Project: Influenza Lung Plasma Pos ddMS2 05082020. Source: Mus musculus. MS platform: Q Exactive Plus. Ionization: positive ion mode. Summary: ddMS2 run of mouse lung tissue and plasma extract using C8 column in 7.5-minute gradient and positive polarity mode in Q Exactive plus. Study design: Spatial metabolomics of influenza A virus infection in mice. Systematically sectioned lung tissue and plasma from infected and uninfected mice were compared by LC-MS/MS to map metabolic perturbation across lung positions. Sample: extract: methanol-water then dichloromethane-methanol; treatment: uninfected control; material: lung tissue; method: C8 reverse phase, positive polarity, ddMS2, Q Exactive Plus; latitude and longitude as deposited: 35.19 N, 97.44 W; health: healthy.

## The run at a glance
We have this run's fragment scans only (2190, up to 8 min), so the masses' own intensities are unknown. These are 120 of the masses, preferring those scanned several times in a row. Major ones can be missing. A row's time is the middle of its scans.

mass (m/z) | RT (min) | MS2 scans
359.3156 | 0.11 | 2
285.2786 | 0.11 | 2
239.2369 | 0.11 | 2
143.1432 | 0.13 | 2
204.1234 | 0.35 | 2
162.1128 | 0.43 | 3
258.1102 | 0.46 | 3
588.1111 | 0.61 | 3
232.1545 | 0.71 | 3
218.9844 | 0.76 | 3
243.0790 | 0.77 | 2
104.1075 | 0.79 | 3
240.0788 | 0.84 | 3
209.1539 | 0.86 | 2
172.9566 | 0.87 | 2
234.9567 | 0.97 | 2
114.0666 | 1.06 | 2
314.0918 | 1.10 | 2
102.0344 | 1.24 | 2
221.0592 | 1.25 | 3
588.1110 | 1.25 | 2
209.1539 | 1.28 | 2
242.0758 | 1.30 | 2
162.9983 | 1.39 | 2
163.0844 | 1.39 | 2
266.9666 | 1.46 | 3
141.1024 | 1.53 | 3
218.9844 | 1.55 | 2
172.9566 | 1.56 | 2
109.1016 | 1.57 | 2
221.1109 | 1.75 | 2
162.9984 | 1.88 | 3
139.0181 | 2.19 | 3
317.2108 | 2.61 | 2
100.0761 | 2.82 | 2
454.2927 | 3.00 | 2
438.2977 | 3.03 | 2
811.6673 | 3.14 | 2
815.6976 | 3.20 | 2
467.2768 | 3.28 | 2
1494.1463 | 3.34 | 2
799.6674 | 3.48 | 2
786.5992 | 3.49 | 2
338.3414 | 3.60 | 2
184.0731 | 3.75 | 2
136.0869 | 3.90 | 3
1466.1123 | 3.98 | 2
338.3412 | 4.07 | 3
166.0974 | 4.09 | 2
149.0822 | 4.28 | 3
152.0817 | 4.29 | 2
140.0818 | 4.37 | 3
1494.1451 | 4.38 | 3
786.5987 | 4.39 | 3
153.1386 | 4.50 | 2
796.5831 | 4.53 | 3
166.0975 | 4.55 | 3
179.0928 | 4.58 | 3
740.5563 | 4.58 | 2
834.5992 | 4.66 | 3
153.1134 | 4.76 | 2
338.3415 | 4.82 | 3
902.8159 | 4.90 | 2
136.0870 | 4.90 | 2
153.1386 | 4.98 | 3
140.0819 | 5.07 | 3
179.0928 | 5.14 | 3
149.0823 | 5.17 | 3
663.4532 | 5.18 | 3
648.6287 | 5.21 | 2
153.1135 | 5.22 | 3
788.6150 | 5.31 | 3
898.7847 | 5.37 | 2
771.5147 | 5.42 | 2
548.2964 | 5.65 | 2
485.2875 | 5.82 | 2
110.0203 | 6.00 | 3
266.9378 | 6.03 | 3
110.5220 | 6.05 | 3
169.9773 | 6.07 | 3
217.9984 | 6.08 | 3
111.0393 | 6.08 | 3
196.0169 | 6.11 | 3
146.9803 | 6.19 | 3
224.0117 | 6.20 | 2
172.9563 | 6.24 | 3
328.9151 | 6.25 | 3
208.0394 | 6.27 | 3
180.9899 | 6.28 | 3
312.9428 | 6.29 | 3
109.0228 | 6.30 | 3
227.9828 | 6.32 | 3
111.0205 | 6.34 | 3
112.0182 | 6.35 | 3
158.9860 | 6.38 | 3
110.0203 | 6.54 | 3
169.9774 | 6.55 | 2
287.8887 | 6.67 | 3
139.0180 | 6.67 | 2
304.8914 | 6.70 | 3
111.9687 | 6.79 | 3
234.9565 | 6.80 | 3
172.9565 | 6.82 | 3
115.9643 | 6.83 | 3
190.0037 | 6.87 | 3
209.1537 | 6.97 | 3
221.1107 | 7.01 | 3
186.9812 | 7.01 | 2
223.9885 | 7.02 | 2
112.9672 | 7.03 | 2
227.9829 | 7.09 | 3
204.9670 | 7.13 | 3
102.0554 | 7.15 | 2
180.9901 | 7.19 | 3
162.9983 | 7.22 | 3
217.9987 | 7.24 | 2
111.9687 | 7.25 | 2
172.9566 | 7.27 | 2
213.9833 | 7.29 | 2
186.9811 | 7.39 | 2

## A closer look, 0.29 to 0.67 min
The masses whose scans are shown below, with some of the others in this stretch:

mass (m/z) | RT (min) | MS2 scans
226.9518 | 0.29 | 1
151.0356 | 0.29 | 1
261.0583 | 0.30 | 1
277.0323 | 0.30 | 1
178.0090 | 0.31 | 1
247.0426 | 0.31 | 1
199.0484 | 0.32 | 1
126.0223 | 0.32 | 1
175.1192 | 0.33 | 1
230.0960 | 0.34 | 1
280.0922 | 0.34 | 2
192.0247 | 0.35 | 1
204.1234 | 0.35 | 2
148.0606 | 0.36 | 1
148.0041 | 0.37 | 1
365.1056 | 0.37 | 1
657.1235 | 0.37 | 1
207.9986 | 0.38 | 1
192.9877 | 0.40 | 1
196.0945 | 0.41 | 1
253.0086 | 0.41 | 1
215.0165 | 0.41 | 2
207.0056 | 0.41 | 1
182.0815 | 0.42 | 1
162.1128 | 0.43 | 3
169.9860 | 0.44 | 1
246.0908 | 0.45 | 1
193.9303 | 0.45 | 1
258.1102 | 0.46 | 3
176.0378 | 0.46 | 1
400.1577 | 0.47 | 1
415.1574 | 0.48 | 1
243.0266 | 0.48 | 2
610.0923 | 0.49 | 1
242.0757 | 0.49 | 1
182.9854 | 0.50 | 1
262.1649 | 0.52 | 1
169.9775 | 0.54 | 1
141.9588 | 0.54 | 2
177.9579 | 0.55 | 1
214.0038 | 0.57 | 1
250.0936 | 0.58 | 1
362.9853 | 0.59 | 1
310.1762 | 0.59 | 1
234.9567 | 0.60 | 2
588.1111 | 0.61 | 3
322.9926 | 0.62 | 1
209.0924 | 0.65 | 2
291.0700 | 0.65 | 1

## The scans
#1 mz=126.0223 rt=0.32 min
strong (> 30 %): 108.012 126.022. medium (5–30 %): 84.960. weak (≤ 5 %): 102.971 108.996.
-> C2H7NO3S, seen as [M+H]+; assigned to Taurine, NCCS(=O)(=O)O. Class: Organic sulfonic acids and derivatives.
Fragment ions: 108.012 C2H6NO2S+ (H2O lost); 108.996 C2H5O3S+ (NH3 lost); 126.022 C2H8NO3S+ (precursor)
Candidates for C2H7NO3S [M+H]+, with the chance of each: Taurine, NCCS(=O)(=O)O 0.96; other 0.04

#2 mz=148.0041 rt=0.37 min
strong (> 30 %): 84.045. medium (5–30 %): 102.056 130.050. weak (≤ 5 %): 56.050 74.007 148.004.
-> Elutes with scan 1, and together they fit one molecule, C2H7NO3S, as [M+H]+ there and [M+Na]+ here. That would make the ion C2H7NNaO3S+.

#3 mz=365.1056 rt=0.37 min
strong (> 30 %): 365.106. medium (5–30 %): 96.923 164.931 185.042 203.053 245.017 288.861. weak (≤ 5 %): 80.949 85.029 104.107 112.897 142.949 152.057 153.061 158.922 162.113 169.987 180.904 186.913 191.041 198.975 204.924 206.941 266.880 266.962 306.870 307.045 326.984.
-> Ion formula probably C12H22NaO11+.

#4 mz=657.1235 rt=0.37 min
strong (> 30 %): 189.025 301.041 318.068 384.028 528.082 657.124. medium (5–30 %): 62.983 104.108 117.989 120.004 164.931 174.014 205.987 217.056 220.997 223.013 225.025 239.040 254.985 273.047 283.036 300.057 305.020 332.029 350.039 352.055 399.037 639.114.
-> Low-mass fragments fit 104.108 C5H14NO+. Formula candidates: C36H22FN4O6S+ 0.18. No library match.

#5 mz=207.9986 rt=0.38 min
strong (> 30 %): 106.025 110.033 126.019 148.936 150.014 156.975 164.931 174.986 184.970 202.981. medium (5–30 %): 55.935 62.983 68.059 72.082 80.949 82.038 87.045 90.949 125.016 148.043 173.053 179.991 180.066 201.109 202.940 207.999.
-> Formula: undetermined. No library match.

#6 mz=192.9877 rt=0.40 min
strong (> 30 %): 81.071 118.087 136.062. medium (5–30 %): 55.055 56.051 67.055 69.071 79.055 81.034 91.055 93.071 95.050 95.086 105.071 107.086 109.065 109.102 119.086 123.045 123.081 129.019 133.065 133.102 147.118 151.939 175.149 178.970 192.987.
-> Formula: undetermined. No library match.

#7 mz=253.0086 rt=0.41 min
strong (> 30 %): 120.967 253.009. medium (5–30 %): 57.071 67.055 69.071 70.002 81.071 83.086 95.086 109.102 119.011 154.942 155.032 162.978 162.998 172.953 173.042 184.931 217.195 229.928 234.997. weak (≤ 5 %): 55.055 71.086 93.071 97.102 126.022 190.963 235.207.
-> C5H11NaO8P+; most likely C5H11O8P as [M+Na]+. No structure assigned.

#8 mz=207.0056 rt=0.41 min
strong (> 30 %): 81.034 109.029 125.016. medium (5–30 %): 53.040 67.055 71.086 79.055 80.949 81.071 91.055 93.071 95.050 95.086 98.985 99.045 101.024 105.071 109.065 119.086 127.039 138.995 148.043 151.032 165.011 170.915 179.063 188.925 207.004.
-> Ion formula probably C6H8O6P+. Another ion of the same compound would help confirm this.
Fragment ions: 53.040 C4H5+; 67.055 C5H7+; 81.034 C5H5O+; 95.050 C6H7O+; 98.985 H4O4P+; 99.045 C5H7O2+; 101.024 C4H5O3+; 109.029 C6H5O2+ (H3PO4 lost); 127.039 C6H7O3+ (HPO3 lost); 207.004 C6H8O6P+ (precursor)

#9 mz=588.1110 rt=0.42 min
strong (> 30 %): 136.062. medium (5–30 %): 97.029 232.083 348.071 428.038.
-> Likely CCOC1OC(COP(=O)(O)OP(=O)(O)OCC2OC(n3cnc4c(N)ncnc43)C(O)C2O)C(O)C1O or a close isomer (C17H27N5O14P2, [M+H]+). Class: Purine nucleotides.
Fragment ions: 97.029 C5H5O2+

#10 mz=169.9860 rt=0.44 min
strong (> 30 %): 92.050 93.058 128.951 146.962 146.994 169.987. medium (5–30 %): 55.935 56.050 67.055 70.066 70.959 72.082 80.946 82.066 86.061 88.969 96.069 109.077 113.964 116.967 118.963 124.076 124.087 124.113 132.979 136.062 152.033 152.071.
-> Formula: undetermined. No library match.

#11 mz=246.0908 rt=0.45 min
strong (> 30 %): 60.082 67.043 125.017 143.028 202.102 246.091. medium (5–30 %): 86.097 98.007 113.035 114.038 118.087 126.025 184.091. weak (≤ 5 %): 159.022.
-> C9H16N3O3S+; most likely C9H16N3O3S as [M]+. No structure assigned. Class: Carboxylic acids and derivatives.
Fragment ions: 60.082 C3H10N+; 86.097 C5H12N+; 98.007 C4H4NS+; 113.035 C4H5N2O2+; 114.038 C5H8NS+; 118.087 C5H12NO2+; 125.017 C5H5N2S+; 143.028 C5H7N2OS+; 159.022 C5H7N2O2S+ (C4H9NO lost); 184.091 C8H14N3S+ (CH2O3 lost); 202.102 C8H16N3OS+ (CO2 lost); 246.091 C9H16N3O3S+ (precursor)
Candidates, with the chance of each: C[N+](C)(C)C(C(=O)[O-])C(O)c1c[nH]c(=S)[nH]1 as [M+H]+ 0.27; C[N+](C)(C)C(Cc1cnc(SO)[nH]1)C(=O)O as [M]+ 0.21; other 0.52

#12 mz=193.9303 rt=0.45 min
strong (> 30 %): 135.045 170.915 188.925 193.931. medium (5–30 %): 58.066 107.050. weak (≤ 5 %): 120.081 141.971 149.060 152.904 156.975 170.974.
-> Reads as inorganic or metal-containing ion. This scan alone may not settle the call.

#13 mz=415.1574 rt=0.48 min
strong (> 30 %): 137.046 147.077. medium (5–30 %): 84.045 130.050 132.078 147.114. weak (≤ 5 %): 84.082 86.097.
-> Low-mass fragments fit 147.114 C6H15N2O2+, 147.077 C5H11N2O3+, 130.050 C5H8NO3+, 84.045 C4H6NO+. Commonly read as 84.045 (glutamate or glutamine fragment), though other structures fit. Formula candidates: C15H23N6O8+ 0.44. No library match.

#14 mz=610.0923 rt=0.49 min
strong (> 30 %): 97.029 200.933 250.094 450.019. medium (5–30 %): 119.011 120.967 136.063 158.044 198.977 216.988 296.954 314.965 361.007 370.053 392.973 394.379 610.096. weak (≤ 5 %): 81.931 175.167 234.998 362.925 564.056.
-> Composition C17H27N5NaO14P2+; not identified further. Class: Purine nucleotides.
Fragment ions: 97.029 C5H5O2+; 119.011 C5H4NaO2+; 136.063 C5H6N5+; 158.044 C5H5N5Na+; 198.977 C5H5NaO5P+; 564.056 C15H21N5NaO13P2+ (C2H6O lost); 610.096 C17H27N5NaO14P2+ (precursor)

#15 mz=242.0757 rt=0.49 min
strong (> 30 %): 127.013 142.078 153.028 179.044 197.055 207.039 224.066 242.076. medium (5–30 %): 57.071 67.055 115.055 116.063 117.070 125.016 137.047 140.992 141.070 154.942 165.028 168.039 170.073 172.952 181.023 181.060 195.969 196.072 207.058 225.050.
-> Ion formula probably C12H15ClNO2+. The selected precursor is its M+2 isotope peak.

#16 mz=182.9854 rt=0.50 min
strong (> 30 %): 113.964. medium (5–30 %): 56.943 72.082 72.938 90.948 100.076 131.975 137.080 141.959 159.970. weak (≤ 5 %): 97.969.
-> Reads as inorganic or metal-containing ion.

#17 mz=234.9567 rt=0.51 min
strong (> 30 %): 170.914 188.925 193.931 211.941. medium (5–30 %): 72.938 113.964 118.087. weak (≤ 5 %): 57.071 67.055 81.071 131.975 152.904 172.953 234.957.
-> Reads as inorganic or metal-containing ion.

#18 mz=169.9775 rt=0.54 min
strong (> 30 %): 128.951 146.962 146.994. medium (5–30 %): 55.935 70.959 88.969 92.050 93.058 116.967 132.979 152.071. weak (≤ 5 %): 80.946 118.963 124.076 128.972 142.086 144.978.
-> Reads as inorganic or metal-containing ion.

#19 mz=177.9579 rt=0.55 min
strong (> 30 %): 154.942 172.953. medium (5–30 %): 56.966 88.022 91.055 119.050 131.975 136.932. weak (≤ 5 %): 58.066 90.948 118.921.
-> Reads as inorganic or metal-containing ion.

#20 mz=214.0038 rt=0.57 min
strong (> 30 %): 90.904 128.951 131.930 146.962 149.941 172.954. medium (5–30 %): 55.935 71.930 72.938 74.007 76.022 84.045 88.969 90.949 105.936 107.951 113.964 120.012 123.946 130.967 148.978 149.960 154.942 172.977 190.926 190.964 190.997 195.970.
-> Reads as inorganic or metal-containing ion.

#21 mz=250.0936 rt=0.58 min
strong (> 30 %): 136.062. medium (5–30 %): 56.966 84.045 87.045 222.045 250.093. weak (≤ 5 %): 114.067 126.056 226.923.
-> Ion formula probably C10H12N5O3+. Another ion of the same compound would help confirm this.
Fragment ions: 84.045 C4H6NO+; 87.045 C4H7O2+; 136.062 C5H6N5+; 250.093 C10H12N5O3+ (precursor)

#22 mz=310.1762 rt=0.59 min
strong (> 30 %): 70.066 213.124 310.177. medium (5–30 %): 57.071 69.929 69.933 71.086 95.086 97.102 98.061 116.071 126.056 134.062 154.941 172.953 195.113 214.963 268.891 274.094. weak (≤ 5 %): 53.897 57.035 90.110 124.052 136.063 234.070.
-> Likely Pro-Pro-Pro, O=C(O)C1CCCN1C(=O)C1CCCN1C(=O)C1CCCN1 or a close isomer (C15H23N3O4, [M+H]+). Class: Polypeptides.
Fragment ions: 57.071 C4H9+; 70.066 C4H8N+; 71.086 C5H11+; 95.086 C7H11+; 97.102 C7H13+; 98.061 C5H8NO+; 116.071 C5H10NO2+; 124.052 C5H6N3O+; 126.056 C6H8NO2+; 134.062 C8H8NO+; 195.113 C10H15N2O2+; 213.124 C10H17N2O3+ (C5H7NO lost); 310.177 C15H24N3O4+ (precursor)

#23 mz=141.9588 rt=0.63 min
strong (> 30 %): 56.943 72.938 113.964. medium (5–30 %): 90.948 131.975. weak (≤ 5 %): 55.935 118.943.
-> Reads as inorganic or metal-containing ion.

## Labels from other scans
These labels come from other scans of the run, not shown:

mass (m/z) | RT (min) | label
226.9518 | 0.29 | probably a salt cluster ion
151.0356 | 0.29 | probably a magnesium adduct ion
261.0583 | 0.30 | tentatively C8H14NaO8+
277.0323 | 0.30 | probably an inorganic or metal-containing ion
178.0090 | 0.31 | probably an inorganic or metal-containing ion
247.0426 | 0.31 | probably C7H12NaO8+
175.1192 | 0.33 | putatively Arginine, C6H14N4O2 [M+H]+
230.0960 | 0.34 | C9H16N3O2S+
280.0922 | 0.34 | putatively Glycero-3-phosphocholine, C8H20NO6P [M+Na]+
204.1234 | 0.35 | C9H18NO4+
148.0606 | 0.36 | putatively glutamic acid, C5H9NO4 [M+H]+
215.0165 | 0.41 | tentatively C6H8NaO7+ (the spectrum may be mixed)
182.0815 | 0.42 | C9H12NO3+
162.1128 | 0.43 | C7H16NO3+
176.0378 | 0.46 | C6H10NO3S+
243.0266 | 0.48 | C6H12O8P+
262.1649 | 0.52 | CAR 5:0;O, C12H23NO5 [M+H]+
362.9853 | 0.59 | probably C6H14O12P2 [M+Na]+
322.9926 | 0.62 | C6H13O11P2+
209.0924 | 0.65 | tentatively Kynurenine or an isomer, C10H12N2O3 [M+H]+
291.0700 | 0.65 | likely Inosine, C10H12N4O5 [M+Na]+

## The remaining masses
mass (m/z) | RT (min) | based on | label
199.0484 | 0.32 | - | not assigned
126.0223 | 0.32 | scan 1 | Taurine, C2H7NO3S [M+H]+
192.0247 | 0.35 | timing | probably [M+2Na-H]+ of the molecule that gives 148.0606 (putatively glutamic acid)
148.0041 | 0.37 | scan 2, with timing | probably [M+Na]+ of the molecule that gives 126.0223 (Taurine)
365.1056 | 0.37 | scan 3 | tentatively C12H22NaO11+
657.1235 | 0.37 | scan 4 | not assigned
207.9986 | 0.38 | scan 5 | not assigned
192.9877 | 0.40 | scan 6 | not assigned
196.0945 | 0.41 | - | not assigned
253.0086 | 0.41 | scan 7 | probably C5H11O8P [M+Na]+
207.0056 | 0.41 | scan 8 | tentatively C6H8O6P+
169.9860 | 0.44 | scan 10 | not assigned
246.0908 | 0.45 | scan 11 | probably C9H16N3O3S [M]+
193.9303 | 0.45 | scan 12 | probably an inorganic or metal-containing ion
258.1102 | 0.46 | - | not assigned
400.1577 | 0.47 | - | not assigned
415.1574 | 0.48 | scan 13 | not assigned
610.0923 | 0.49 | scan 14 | C17H27N5NaO14P2+
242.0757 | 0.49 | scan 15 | perhaps an isotope peak of C12H15ClNO2+
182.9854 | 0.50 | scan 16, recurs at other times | probably an inorganic or metal-containing ion (perhaps background, or a peak's tail)
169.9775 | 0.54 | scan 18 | probably an inorganic or metal-containing ion
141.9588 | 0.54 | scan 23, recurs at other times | probably an inorganic or metal-containing ion (perhaps background, or a peak's tail)
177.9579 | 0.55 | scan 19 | probably an inorganic or metal-containing ion
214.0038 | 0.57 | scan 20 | probably an inorganic or metal-containing ion
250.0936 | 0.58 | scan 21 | tentatively C10H12N5O3+
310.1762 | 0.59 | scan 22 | likely Pro-Pro-Pro or an isomer, C15H23N3O4 [M+H]+
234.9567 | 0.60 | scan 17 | probably an inorganic or metal-containing ion
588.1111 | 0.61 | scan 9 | likely CCOC1OC(COP(=O)(O)OP(=O)(O)OCC2OC(n3cnc4c(N)ncnc43)C(O)C2O)C(O)C1O or an isomer, C17H27N5O14P2 [M+H]+

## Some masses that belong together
- At 0.32 min, 2 masses probably come from one molecule, Taurine (C2H7NO3S): 126.0223 [M+H]+ and 148.0041 [M+Na]+.
- At 0.36 min, 2 masses probably come from one molecule, putatively glutamic acid (C5H9NO4): 148.0606 [M+H]+ and 192.0247 [M+2Na-H]+.